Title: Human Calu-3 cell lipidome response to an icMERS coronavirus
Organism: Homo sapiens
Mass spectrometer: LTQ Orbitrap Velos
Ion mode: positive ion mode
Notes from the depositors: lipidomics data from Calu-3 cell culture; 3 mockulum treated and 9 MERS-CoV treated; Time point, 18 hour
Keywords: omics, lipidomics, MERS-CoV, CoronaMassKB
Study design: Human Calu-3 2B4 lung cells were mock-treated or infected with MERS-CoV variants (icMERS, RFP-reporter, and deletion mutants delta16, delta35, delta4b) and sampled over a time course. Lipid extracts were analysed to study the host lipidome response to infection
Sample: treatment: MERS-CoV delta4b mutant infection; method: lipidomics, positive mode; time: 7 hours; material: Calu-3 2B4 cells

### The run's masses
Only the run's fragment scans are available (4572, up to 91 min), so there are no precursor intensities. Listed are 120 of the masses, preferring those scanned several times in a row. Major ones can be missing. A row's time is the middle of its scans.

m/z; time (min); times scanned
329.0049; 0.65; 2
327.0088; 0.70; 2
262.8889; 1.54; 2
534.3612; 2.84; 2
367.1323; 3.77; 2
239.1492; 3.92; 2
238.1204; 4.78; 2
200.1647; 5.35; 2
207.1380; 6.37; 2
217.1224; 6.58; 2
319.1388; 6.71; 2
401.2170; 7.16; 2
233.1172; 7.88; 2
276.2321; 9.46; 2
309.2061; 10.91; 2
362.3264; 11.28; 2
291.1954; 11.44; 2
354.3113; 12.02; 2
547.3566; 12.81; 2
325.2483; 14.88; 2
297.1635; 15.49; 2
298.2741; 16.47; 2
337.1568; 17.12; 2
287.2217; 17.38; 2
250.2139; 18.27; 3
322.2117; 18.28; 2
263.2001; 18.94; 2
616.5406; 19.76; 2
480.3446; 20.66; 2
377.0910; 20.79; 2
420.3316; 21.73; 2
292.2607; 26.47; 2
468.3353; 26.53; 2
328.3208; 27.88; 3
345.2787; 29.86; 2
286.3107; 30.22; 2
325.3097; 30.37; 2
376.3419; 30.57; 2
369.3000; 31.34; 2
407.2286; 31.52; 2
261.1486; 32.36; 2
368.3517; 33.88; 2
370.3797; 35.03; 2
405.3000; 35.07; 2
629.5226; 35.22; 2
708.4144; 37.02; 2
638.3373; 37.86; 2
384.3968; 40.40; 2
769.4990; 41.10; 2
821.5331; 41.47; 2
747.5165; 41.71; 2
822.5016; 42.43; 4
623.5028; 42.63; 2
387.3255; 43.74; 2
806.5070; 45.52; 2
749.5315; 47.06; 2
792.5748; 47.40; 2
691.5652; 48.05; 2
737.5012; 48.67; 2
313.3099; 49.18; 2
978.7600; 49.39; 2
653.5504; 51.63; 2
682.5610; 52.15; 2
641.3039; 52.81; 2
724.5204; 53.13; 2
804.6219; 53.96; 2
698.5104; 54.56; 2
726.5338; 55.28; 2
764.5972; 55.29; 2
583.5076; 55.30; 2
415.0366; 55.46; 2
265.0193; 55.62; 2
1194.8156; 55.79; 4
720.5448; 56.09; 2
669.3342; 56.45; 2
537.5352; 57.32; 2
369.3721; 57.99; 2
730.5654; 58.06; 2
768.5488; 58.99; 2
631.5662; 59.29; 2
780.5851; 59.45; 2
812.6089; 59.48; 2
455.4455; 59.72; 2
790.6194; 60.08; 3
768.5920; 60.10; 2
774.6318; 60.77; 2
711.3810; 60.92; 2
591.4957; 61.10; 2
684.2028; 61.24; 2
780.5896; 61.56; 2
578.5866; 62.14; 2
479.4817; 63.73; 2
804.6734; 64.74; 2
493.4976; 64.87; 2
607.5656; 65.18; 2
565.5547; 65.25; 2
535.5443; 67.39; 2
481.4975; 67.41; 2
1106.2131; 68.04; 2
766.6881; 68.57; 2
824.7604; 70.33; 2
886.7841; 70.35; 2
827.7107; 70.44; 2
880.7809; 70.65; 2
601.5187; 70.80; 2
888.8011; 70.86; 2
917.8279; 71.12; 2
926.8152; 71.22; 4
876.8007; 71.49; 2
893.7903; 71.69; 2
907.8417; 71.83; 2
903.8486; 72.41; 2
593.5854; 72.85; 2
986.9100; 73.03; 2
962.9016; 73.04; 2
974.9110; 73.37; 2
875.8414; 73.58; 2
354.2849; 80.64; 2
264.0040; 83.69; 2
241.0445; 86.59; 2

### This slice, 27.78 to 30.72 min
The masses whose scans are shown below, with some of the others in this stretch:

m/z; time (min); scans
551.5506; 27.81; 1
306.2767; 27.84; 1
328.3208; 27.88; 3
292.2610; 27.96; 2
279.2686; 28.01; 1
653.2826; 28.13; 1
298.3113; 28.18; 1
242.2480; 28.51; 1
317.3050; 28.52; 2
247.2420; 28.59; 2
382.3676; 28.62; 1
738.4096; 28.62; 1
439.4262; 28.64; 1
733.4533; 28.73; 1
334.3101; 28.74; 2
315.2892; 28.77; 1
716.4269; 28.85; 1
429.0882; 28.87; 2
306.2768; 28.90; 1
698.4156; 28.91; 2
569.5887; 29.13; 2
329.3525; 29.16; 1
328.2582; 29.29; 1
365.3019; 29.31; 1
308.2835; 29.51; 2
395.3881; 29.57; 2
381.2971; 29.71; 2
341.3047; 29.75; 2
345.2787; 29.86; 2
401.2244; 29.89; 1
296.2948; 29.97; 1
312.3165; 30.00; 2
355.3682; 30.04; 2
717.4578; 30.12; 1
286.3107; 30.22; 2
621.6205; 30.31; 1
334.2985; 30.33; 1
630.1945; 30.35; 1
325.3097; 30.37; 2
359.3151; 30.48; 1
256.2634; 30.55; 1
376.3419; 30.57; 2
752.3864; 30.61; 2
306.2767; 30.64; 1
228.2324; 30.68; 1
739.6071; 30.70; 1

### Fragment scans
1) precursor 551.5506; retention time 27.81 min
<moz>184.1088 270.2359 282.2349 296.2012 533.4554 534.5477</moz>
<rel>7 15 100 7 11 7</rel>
Tentative formulas, best first: C35H71N2O2+ 0.08.

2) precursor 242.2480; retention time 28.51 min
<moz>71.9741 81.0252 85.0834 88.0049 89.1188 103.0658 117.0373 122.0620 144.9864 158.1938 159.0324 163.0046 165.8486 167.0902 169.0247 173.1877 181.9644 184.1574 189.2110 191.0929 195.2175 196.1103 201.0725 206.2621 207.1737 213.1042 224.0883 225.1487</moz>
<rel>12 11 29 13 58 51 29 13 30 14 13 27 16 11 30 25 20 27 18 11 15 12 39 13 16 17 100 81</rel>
Unassigned.

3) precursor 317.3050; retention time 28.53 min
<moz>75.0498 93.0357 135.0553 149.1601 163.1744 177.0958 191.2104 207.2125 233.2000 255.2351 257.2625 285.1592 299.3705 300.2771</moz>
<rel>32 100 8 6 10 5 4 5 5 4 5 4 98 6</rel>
Tentative composition C19H41O3+. This scan alone may not settle the call. Much of the strong signal is not assigned to this ion.

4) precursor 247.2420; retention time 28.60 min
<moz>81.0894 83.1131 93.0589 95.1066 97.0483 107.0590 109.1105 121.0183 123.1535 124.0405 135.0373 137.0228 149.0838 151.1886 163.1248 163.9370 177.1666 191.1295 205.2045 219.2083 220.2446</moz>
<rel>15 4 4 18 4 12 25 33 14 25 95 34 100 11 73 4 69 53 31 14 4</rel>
Composition C18H31+; not identified further. This scan alone may not settle the call. Much of the strong signal is not assigned to this ion.

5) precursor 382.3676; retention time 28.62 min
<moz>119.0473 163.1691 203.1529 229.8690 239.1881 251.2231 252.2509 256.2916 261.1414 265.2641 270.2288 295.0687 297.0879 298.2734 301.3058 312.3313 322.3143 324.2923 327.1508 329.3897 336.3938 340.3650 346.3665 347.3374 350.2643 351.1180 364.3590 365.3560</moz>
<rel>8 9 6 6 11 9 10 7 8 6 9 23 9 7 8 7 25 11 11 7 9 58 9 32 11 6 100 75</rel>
Tentative composition C24H48NO2+.

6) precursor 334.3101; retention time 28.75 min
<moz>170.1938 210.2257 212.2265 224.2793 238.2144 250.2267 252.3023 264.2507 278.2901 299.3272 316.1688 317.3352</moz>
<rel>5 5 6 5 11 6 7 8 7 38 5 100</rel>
Composition C22H40NO+; not identified further. This scan alone may not settle the call. Much of the strong signal is not assigned to this ion.

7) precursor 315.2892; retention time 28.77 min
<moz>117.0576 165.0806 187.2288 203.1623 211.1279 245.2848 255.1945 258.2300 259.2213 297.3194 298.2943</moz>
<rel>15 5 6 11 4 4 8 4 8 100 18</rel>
Tentative composition C19H39O3+. This scan alone may not settle the call. Much of the strong signal is not assigned to this ion.

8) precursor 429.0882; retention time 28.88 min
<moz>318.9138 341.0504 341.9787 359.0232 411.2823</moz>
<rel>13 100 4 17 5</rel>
Likely siloxane background ion. This scan alone may not settle the call.

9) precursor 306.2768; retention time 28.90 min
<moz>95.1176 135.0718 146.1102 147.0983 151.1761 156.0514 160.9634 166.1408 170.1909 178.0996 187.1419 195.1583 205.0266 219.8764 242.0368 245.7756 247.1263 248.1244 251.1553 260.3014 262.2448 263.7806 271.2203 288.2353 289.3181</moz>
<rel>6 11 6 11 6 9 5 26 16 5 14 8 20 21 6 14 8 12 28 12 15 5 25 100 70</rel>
Tentative composition C18H37NNaO+. This ion alone may not settle the call. Much of the strong signal is not assigned to this ion.

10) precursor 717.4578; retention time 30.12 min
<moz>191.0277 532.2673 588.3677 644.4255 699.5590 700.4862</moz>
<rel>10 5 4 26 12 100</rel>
Tentative composition C42H61N4O6+. This scan alone may not settle the call. Much of the strong signal is not assigned to this ion.

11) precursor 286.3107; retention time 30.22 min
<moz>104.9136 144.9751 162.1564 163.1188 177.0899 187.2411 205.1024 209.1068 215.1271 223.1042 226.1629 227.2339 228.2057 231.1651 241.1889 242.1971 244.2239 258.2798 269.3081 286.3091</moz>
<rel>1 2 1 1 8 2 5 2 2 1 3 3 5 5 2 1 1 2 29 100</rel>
Tentative composition C18H40NO+.
Peak assignments: 286.3091 C18H40NO+ (precursor); 258.2798 C16H36NO+ (C2H4 lost)

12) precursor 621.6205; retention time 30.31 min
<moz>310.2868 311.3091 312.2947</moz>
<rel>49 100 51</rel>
Tentative composition C40H79N2O2+. The selected precursor is its M+2 isotope peak.

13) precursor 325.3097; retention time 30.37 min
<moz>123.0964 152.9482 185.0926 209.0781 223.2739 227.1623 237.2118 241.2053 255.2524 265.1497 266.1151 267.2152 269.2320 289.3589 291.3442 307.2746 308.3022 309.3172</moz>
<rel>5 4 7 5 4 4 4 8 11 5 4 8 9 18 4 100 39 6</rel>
Tentative composition C21H41O2+. This scan alone may not settle the call. Much of the strong signal is not assigned to this ion.

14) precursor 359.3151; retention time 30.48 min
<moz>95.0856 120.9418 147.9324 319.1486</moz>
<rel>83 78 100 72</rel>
Tentative composition C21H43O4+.

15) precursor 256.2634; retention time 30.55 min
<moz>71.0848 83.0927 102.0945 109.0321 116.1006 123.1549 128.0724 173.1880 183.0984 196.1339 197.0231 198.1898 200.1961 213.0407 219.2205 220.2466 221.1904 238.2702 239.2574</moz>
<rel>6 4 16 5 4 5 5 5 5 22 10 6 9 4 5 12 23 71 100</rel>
Tentative composition C16H34NO+.

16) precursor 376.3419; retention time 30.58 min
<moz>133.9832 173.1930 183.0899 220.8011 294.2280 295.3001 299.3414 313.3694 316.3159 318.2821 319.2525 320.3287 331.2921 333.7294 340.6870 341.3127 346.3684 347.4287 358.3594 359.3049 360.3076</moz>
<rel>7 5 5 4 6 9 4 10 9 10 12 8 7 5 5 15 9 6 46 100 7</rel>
Tentative composition C21H46NO4+.

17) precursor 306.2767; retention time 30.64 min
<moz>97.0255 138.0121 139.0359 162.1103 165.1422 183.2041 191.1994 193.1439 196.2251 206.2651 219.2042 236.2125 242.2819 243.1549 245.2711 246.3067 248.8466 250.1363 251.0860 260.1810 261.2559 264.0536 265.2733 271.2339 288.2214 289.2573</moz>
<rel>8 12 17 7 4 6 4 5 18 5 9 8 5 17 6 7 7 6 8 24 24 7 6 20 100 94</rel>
Tentative composition C18H37NNaO+. This ion alone may not settle the call. Much of the strong signal is not assigned to this ion.

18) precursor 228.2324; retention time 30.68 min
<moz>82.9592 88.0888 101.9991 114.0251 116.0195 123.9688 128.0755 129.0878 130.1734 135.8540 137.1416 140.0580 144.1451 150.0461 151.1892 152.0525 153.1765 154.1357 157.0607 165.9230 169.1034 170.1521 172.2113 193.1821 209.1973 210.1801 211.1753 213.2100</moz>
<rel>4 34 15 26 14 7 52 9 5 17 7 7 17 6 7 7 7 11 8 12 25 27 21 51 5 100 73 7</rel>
Tentative composition C14H30NO+. This scan alone may not settle the call. Much of the strong signal is not assigned to this ion.

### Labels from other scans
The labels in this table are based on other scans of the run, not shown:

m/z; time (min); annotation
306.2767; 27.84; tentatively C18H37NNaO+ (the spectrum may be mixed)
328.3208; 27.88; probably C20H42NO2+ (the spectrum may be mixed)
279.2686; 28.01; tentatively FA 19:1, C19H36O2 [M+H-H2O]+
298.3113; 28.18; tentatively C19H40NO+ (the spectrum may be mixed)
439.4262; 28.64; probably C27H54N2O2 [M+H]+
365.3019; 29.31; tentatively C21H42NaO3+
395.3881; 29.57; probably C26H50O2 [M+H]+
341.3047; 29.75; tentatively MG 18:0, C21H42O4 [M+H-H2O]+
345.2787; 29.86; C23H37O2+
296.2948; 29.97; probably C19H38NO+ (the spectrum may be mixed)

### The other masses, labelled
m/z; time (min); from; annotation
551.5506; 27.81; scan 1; not assigned
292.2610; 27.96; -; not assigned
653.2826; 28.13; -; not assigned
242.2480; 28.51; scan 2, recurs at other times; not assigned (perhaps background, or a peak's tail)
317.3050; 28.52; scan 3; tentatively C19H41O3+ (the spectrum may be mixed)
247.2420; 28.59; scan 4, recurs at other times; probably C18H31+ (the spectrum may be mixed) (perhaps background, or a peak's tail)
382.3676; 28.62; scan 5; tentatively C24H48NO2+
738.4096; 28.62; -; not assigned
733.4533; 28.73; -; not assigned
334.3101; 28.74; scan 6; probably C22H40NO+ (the spectrum may be mixed)
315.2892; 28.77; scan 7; tentatively C19H39O3+ (the spectrum may be mixed)
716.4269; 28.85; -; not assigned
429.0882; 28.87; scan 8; probably a siloxane background ion
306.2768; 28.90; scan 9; tentatively C18H37NNaO+ (the spectrum may be mixed)
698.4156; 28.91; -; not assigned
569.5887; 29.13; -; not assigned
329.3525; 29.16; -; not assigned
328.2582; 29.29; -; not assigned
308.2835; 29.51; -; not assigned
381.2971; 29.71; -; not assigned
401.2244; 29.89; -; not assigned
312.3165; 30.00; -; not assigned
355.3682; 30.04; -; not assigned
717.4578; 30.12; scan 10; tentatively C42H61N4O6+ (the spectrum may be mixed)
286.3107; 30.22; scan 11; tentatively C18H40NO+
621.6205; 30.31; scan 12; perhaps an isotope peak of C40H79N2O2+
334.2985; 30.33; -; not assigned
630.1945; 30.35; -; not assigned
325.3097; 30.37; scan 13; tentatively C21H41O2+ (the spectrum may be mixed)
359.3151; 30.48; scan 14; tentatively C21H43O4+
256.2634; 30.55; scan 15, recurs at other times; tentatively C16H34NO+ (perhaps background, or a peak's tail)
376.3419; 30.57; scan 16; tentatively C21H46NO4+
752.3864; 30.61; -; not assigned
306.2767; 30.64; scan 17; tentatively C18H37NNaO+ (the spectrum may be mixed)
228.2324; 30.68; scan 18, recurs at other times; tentatively C14H30NO+ (the spectrum may be mixed) (perhaps background, or a peak's tail)
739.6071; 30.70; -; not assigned